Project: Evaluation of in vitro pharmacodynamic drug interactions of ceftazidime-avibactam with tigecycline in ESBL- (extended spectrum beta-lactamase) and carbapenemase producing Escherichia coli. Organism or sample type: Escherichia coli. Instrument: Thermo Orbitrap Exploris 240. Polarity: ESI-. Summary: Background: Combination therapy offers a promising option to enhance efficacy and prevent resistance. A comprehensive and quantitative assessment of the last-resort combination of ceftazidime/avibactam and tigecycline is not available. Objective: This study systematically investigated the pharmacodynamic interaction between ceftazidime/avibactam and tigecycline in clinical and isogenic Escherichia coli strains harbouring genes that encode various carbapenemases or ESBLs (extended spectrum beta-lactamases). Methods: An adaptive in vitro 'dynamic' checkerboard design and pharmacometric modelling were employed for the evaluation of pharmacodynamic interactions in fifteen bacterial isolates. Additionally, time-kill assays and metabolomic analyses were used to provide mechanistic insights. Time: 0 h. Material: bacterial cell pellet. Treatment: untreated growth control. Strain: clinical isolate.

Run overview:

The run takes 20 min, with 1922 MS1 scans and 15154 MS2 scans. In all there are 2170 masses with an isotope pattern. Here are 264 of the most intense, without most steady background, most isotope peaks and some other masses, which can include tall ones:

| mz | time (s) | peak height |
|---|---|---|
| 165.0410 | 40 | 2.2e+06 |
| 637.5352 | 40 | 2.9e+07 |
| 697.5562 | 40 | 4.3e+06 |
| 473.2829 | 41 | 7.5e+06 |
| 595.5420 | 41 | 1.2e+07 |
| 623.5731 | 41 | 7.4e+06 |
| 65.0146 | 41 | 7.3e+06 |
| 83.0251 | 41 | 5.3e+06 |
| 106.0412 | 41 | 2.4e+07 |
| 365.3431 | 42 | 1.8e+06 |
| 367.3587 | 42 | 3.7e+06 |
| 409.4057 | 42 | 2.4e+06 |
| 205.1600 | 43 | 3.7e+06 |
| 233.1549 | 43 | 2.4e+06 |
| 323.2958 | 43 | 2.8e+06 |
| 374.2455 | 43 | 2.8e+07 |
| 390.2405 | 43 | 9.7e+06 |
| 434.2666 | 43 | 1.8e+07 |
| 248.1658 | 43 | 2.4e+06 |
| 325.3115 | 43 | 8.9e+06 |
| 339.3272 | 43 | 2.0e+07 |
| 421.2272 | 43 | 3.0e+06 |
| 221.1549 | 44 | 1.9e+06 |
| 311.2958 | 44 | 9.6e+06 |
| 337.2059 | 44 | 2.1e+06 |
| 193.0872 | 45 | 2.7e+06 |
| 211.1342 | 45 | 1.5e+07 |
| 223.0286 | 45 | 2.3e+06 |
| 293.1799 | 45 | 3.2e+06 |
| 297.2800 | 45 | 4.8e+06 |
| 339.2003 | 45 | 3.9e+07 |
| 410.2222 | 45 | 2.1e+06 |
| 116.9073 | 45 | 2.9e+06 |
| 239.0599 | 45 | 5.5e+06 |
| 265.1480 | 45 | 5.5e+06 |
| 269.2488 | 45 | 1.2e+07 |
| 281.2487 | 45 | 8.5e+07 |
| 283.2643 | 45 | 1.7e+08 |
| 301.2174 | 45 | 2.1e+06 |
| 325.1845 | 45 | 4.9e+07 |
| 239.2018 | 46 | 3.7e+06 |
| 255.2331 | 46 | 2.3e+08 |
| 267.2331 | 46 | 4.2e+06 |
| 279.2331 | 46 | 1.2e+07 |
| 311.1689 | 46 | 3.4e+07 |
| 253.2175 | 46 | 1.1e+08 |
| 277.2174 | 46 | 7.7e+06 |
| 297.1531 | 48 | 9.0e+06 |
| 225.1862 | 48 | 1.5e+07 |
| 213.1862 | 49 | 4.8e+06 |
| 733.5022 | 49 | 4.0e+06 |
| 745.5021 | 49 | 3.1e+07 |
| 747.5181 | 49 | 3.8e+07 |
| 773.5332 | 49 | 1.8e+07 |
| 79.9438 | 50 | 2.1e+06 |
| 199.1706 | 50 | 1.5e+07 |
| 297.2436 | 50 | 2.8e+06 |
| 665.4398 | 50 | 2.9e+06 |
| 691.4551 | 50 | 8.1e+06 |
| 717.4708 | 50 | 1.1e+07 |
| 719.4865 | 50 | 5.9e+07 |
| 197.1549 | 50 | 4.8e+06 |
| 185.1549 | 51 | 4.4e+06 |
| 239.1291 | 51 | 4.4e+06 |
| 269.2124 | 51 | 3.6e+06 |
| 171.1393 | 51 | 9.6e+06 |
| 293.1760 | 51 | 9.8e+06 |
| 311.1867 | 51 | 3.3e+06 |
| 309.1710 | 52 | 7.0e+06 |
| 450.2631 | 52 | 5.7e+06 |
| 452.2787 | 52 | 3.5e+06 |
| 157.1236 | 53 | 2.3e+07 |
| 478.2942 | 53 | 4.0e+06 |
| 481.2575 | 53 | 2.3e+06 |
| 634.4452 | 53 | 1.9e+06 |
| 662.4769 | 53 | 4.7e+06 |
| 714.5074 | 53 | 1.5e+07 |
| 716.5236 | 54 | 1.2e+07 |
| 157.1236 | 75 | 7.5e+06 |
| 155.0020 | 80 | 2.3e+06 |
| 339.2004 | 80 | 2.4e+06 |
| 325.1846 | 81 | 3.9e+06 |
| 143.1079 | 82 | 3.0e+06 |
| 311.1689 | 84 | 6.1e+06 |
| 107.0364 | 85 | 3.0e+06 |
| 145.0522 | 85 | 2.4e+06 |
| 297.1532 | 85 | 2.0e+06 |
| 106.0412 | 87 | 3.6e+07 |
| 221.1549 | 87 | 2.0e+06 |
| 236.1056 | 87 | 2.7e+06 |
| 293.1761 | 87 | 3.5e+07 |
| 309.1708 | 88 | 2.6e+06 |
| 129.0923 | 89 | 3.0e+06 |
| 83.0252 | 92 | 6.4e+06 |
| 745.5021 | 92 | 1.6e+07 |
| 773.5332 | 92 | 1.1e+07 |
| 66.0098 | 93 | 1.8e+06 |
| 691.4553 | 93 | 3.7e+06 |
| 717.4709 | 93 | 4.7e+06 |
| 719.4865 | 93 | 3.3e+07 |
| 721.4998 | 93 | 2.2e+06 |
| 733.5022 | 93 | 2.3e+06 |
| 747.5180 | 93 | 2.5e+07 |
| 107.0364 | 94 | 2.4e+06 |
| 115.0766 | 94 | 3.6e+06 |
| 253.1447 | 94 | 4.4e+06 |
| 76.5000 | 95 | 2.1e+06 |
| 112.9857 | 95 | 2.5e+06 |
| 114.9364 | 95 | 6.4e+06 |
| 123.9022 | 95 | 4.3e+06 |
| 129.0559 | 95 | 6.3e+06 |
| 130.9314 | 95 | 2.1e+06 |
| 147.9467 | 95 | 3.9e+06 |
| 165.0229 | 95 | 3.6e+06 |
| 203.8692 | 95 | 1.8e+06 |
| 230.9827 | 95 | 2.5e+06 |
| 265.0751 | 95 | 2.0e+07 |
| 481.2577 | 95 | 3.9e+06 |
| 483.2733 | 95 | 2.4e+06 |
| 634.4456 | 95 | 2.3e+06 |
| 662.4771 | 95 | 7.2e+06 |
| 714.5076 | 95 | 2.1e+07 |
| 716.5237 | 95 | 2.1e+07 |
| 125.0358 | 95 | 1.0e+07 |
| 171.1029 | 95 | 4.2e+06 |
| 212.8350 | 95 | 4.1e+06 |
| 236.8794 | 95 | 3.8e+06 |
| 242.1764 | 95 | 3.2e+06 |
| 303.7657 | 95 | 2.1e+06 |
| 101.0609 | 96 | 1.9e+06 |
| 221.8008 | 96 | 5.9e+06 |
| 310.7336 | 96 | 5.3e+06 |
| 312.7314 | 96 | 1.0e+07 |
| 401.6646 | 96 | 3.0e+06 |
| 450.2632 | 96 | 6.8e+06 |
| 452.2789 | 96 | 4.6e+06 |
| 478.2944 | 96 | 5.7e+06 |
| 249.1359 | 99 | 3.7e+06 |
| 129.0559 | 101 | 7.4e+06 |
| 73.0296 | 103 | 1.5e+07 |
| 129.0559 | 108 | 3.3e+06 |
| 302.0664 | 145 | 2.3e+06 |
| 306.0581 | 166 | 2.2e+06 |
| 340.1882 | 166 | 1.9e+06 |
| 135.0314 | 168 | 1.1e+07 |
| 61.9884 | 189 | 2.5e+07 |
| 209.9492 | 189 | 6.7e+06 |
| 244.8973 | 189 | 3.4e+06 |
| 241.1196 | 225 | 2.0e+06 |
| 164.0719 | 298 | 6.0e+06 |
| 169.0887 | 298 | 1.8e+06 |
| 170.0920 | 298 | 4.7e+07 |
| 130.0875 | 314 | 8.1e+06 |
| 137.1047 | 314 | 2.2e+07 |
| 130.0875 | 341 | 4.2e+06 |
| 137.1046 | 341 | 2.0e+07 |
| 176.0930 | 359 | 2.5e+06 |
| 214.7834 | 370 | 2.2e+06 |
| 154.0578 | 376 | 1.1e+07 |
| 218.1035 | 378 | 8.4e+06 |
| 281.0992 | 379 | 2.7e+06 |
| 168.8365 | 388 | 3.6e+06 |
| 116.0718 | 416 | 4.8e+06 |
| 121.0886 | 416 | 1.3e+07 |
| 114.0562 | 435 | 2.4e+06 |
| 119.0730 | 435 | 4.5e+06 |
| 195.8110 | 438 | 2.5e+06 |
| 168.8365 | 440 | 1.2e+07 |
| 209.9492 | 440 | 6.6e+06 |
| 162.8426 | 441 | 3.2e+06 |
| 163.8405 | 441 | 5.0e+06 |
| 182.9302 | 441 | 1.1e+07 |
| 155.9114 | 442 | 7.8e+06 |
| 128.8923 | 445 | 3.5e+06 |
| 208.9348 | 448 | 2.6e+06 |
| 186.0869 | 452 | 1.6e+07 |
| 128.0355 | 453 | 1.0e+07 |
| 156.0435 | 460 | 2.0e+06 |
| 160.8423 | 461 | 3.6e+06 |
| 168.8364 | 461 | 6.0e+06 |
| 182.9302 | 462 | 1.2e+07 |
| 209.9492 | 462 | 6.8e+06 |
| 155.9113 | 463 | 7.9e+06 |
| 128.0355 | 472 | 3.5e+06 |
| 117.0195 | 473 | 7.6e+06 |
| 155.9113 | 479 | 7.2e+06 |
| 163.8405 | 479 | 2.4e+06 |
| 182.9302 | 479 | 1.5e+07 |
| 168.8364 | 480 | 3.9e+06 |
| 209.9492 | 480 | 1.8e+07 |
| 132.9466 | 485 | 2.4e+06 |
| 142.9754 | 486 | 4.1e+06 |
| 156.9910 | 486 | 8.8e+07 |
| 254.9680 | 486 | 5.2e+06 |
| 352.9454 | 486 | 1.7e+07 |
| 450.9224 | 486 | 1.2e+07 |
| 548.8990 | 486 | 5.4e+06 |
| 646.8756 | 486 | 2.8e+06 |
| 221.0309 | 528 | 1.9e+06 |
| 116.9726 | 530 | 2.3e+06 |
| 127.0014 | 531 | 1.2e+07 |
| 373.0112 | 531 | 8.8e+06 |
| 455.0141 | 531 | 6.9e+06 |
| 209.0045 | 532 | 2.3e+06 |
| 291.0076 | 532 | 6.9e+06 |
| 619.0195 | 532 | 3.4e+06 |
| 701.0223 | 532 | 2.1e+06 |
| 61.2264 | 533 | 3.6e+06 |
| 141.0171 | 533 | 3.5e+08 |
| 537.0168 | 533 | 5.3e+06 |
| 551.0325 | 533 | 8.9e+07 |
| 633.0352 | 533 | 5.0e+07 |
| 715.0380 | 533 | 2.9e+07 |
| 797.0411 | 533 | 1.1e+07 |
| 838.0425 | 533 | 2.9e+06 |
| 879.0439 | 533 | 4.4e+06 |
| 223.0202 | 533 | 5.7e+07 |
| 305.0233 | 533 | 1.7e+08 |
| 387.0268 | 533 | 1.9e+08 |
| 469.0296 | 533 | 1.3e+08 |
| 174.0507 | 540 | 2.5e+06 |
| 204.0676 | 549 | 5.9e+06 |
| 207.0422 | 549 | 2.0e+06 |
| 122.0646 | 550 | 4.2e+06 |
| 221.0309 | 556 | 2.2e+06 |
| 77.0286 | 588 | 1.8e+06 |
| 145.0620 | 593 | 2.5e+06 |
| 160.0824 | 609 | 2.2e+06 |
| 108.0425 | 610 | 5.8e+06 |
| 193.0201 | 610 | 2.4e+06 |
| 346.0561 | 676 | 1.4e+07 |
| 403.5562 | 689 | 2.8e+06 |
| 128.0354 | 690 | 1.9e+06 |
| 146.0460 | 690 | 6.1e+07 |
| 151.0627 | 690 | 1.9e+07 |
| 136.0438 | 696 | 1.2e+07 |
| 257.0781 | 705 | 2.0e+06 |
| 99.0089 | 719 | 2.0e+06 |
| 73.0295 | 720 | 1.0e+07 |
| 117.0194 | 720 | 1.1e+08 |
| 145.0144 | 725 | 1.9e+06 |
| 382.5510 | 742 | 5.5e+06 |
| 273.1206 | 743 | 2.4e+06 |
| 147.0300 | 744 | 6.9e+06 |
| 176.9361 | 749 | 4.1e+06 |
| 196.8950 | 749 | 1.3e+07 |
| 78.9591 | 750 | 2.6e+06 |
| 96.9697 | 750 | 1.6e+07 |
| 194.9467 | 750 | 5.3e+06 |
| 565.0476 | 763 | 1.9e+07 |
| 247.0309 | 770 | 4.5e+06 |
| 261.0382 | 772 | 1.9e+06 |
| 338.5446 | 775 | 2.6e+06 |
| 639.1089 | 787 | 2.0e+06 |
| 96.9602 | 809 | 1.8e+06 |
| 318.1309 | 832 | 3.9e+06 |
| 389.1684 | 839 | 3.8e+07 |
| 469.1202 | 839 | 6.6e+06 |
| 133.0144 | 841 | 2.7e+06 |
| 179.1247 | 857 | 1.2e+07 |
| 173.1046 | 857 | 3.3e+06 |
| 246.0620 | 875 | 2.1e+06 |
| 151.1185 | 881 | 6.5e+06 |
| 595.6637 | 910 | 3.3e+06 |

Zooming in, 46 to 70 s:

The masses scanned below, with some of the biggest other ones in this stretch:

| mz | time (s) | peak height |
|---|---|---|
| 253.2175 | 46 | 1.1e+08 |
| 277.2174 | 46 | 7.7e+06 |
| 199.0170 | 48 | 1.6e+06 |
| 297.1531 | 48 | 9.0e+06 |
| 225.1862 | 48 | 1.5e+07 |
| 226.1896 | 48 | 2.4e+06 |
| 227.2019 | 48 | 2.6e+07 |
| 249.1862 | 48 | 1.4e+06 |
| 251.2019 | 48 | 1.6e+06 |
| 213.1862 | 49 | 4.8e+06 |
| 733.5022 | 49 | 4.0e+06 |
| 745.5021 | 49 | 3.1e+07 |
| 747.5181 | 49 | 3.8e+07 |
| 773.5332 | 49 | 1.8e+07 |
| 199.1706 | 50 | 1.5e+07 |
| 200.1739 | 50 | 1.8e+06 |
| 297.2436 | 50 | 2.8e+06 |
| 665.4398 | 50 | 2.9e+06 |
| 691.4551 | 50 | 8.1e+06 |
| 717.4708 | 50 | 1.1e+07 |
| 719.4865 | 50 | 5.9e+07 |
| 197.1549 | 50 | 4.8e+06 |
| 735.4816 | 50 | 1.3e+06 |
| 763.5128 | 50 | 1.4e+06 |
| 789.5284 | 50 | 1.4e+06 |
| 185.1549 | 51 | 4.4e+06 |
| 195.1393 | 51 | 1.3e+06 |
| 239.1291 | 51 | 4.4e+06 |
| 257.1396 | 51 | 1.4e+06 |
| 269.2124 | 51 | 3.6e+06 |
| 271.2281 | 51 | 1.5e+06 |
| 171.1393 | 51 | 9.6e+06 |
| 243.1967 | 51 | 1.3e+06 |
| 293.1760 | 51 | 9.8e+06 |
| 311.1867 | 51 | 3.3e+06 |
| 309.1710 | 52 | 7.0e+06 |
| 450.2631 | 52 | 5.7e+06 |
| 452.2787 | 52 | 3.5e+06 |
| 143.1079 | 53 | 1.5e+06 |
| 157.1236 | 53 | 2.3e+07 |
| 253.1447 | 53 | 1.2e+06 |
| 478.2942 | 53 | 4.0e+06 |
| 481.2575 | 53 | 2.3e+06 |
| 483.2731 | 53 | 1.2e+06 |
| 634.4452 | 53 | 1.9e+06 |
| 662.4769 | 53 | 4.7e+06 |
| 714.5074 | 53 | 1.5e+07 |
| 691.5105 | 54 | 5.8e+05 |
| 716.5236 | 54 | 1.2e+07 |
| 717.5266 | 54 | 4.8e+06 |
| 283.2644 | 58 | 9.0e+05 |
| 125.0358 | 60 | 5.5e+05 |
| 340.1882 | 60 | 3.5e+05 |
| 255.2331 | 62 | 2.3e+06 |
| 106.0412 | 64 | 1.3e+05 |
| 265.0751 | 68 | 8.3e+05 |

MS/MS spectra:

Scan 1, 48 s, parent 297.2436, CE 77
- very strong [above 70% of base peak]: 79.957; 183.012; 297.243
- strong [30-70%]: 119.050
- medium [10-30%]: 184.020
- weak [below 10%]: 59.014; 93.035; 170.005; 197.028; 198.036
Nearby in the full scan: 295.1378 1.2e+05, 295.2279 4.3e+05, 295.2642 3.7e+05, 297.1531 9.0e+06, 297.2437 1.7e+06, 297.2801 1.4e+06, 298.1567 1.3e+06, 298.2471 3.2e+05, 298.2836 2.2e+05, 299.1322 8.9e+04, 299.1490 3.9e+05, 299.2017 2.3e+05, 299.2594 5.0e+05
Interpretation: C18H33O3-; most likely C18H34O3 as [M-H]-. No structure assigned. The spectrum may be mixed.

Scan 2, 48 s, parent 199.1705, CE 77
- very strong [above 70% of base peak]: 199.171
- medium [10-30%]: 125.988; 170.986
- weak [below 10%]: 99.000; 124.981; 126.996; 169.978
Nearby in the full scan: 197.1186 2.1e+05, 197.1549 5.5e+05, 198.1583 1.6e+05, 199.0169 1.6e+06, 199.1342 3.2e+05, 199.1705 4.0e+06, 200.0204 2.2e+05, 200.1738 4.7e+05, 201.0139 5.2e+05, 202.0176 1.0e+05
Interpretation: The ion is C12H23O2-.

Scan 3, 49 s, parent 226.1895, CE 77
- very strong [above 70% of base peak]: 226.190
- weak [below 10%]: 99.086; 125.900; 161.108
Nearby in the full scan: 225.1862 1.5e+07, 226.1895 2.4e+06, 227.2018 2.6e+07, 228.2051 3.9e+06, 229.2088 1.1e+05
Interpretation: The ion is C14H25O2-. The selected precursor is its M+1 isotope peak.

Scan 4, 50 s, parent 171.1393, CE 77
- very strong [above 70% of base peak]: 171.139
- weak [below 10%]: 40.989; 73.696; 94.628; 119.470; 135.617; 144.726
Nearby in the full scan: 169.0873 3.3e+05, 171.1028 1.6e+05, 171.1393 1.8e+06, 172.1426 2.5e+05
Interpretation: The ion is C10H19O2-. A better scan would help confirm this.

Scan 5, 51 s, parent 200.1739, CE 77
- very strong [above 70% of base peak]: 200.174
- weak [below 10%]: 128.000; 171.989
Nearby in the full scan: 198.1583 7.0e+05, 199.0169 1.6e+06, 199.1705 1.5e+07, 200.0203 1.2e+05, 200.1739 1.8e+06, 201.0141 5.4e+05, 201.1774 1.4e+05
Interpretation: Ion formula probably C12H23O2-. The selected precursor is its M+1 isotope peak.

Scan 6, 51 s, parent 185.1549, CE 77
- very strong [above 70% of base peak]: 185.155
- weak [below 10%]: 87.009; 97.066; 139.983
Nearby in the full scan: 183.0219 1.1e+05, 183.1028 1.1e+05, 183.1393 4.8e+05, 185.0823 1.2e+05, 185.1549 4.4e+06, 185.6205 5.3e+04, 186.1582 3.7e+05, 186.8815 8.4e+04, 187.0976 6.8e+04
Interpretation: C11H21O2-; most likely C11H22O2 as [M-H]-. No structure assigned.

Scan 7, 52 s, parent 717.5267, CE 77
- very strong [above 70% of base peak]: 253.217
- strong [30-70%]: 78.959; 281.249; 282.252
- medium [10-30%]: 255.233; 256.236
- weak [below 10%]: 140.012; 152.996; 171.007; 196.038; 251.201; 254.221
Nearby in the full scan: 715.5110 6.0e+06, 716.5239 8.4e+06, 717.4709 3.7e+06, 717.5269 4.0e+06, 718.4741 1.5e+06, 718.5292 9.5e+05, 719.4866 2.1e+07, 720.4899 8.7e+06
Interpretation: A weak lead: PE 34:1, C39H76NO8P, [M-H]-. The selected precursor is its M+1 isotope peak.

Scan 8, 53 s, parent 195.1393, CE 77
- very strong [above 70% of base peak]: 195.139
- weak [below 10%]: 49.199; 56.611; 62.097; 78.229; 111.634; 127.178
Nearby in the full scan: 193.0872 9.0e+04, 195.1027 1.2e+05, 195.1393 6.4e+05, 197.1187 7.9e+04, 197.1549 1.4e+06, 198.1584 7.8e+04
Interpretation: The ion is C12H19O2-. A better scan would help confirm this.

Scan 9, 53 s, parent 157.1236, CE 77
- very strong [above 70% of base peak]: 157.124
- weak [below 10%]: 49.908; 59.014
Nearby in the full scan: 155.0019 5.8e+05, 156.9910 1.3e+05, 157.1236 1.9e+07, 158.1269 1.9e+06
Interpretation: C9H17O2-; most likely C9H18O2 as [M-H]-. No structure assigned. A better scan would help confirm this.
Fragment ions:
m/z 59.014 C2H3O2- loss of C7H14
m/z 157.124 C9H17O2- precursor
Possible structures for C9H18O2 [M-H]- (probability):
3,5,5-trimethyl-hexanoic acid, CC(CC(=O)O)CC(C)(C)C (0.29)
Heptyl acetate, CCCCCCCOC(C)=O (0.03)
none of these (0.68)

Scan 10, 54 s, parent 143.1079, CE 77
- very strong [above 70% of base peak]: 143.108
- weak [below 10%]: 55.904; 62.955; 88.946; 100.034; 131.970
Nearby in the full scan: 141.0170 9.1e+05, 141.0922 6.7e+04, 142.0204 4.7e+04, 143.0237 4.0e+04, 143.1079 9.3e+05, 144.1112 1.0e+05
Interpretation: The ion is C8H15O2-.

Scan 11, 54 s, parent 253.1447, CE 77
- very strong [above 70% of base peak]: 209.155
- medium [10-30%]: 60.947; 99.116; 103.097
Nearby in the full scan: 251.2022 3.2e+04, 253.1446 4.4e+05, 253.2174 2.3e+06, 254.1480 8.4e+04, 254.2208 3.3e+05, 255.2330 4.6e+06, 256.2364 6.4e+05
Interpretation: C14H21O4-; most likely C14H22O4 as [M-H]-. No structure assigned. The spectrum may be mixed.
Fragment ions:
m/z 209.155 C13H21O2- loss of CO2
Possible structures for C14H22O4 [M-H]- (probability):
C=C1C(=O)OC(CCCCCCCC)C1C(=O)O (0.34)
none of these (0.66)

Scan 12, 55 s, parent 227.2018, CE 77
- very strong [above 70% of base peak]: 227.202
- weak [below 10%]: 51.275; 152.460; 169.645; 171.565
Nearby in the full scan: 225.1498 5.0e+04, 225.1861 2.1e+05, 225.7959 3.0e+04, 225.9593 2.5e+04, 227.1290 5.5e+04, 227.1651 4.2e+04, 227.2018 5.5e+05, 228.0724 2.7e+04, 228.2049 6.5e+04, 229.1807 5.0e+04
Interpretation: The ion is C14H27O2-. A better scan would help confirm this.

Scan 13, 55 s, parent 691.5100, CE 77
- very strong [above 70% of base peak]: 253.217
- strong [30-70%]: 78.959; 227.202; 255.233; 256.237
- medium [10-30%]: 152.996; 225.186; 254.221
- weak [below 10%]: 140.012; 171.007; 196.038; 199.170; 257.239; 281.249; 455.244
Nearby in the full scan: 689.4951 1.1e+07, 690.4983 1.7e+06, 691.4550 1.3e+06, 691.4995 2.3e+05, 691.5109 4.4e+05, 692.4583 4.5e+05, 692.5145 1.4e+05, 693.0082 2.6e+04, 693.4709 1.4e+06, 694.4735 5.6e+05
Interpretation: Likely the lipid PE 32:0 (C37H74NO8P, [M-H]-). The selected precursor is its M+1 isotope peak. The spectrum may be mixed.

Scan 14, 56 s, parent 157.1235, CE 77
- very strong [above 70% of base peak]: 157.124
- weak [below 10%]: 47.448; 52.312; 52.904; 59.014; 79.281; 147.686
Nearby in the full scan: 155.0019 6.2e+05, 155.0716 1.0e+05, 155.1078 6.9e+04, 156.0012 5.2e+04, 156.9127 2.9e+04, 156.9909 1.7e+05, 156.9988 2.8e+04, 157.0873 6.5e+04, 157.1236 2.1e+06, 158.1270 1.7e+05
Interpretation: The ion is C9H17O2-. A better scan would help confirm this.

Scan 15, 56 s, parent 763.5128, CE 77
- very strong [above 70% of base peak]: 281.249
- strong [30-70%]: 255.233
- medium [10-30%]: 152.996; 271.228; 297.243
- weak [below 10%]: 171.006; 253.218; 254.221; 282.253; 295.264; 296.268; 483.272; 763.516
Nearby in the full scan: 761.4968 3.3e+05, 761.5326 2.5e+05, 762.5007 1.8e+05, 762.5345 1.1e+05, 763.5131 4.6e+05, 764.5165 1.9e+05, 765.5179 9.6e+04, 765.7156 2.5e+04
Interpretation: Ion formula probably C40H76O11P-.
Fragment ions:
m/z 152.996 C3H6O5P-
m/z 171.006 C3H8O6P-
m/z 253.218 C16H29O2-
m/z 255.233 C16H31O2-
m/z 271.228 C16H31O3-
m/z 281.249 C18H33O2-
m/z 763.516 C40H76O11P- precursor

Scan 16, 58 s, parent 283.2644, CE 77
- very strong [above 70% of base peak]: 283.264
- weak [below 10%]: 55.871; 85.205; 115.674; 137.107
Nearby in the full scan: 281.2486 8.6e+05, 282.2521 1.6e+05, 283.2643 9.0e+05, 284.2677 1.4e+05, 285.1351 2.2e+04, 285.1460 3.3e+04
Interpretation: The ion is C18H35O2-. A better scan would help confirm this.

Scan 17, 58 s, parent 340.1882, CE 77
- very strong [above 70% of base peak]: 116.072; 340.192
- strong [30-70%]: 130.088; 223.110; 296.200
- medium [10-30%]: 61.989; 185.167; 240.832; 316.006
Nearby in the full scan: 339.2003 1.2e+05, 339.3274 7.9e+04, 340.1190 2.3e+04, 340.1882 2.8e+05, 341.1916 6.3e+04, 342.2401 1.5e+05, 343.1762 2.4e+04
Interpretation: Unassigned.

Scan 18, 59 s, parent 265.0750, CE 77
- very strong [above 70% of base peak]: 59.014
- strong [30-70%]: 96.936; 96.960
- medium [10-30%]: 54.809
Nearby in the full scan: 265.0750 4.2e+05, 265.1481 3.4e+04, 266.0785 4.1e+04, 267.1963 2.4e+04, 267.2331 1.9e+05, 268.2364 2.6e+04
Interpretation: The ion is C10H17O6S-. A better scan would help confirm this.
Fragment ions:
m/z 59.014 C2H3O2-
m/z 96.960 HO4S-

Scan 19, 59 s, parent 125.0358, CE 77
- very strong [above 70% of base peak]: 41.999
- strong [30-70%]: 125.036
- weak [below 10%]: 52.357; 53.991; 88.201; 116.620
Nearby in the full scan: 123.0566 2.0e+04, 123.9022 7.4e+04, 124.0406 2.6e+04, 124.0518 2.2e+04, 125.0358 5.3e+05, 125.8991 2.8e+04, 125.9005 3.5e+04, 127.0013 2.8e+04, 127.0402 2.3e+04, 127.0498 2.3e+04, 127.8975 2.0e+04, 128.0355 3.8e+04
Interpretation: The ion is C5H5N2O2-. A better scan would help confirm this.
Fragment ions:
m/z 41.999 CNO- loss of C4H5NO
m/z 125.036 C5H5N2O2- precursor
Possible structures for C5H6N2O2 [M-H]- (probability):
Thymine, Cc1cnc(O)nc1O (0.43)
6-methyl-1H-pyrimidine-2,4-dione, Cc1cc(=O)[nH]c(=O)[nH]1 (0.05)
2-methylimidazole-2-carboxylic acid, CC1(C(=O)O)N=CC=N1 (0.04)
none of these (0.48)

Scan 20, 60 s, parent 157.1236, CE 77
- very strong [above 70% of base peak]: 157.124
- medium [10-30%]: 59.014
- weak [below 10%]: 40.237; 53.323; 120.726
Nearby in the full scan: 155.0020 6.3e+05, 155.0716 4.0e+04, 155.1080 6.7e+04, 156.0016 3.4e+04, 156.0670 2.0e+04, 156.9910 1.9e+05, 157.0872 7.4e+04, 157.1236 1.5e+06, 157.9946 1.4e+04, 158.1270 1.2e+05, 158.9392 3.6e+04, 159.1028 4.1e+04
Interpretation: C9H17O2-; most likely C9H18O2 as [M-H]-. No structure assigned. A better scan would help confirm this.
Fragment ions:
m/z 59.014 C2H3O2- loss of C7H14
m/z 157.124 C9H17O2- precursor
Possible structures for C9H18O2 [M-H]- (probability):
Heptyl acetate, CCCCCCCOC(C)=O (0.28)
none of these (0.72)

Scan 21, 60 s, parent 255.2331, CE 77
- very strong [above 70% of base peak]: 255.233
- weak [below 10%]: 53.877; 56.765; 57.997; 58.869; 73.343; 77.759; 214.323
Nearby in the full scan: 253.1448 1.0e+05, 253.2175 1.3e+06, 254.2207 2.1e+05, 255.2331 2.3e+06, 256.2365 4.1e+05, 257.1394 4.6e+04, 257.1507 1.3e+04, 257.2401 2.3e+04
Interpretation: Ion formula probably C16H31O2-. A better scan would help confirm this.

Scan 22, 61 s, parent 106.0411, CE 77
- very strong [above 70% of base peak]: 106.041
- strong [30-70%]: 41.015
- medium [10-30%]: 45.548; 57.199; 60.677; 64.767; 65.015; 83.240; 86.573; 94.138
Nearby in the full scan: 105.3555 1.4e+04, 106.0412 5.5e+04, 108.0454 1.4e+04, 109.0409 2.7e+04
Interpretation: C5H4N3-; most likely C5H5N3 as [M-H]-. No structure assigned.

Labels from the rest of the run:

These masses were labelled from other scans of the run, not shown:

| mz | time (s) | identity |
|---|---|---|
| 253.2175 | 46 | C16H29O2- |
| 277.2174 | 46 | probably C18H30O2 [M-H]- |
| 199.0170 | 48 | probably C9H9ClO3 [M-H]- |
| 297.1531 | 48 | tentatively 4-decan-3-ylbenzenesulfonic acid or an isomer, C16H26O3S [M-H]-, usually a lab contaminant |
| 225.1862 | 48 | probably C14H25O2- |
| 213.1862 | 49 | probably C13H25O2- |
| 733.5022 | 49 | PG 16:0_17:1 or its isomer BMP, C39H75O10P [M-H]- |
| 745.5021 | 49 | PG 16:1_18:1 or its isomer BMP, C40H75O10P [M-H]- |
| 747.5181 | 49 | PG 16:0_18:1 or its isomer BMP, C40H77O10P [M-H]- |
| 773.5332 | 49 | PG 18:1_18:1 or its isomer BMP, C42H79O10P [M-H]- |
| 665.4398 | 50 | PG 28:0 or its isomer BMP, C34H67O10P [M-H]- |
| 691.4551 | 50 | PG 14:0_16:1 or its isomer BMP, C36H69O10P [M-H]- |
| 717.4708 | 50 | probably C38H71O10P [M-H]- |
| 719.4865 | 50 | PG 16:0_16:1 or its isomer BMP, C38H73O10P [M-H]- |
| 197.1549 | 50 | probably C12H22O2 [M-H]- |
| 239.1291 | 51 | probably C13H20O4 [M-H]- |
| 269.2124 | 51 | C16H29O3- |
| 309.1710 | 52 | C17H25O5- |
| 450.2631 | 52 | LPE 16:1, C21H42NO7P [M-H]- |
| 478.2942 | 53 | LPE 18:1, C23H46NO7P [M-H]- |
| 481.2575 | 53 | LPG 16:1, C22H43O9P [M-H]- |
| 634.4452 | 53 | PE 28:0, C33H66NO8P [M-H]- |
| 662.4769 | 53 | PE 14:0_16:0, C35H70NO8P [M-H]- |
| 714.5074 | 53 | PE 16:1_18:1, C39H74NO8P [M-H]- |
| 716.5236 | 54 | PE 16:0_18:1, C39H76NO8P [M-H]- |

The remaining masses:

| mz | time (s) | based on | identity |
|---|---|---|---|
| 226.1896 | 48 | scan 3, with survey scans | probably an isotope peak of 225.1862 |
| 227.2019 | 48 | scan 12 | probably C14H27O2- |
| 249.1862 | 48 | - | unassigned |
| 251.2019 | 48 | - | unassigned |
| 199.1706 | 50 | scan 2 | probably C12H23O2- |
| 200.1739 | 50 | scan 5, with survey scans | probably an isotope peak of 199.1706 |
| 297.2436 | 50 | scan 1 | probably C18H34O3 [M-H]- (the spectrum may be mixed) |
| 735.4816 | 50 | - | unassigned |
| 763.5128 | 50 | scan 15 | tentatively C40H76O11P- |
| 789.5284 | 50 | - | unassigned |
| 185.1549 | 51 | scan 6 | probably C11H22O2 [M-H]- |
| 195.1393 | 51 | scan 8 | probably C12H19O2- |
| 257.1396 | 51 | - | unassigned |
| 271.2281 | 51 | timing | probably an in-source fragment of the molecule that gives 763.5128 (tentatively C40H76O11P-) |
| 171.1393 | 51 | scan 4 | probably C10H19O2- |
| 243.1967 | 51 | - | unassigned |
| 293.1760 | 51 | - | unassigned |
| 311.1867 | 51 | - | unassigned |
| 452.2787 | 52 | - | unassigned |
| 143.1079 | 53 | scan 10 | probably C8H15O2- |
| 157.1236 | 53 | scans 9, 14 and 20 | probably C9H18O2 [M-H]- |
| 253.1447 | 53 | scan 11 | probably C14H22O4 [M-H]- (the spectrum may be mixed) |
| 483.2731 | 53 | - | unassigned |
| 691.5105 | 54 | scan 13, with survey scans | probably an isotope peak of 688.4918 |
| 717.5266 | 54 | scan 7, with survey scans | probably an isotope peak of 716.5236 |
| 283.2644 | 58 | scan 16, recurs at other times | probably C18H35O2- (perhaps background, or a peak's tail) |
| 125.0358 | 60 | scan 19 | probably C5H5N2O2- |
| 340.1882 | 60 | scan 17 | unassigned |
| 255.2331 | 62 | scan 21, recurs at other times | tentatively C16H31O2- (perhaps background, or a peak's tail) |
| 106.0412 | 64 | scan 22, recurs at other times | probably C5H5N3 [M-H]- (perhaps background, or a peak's tail) |
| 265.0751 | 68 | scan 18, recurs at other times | probably C10H17O6S- (perhaps background, or a peak's tail) |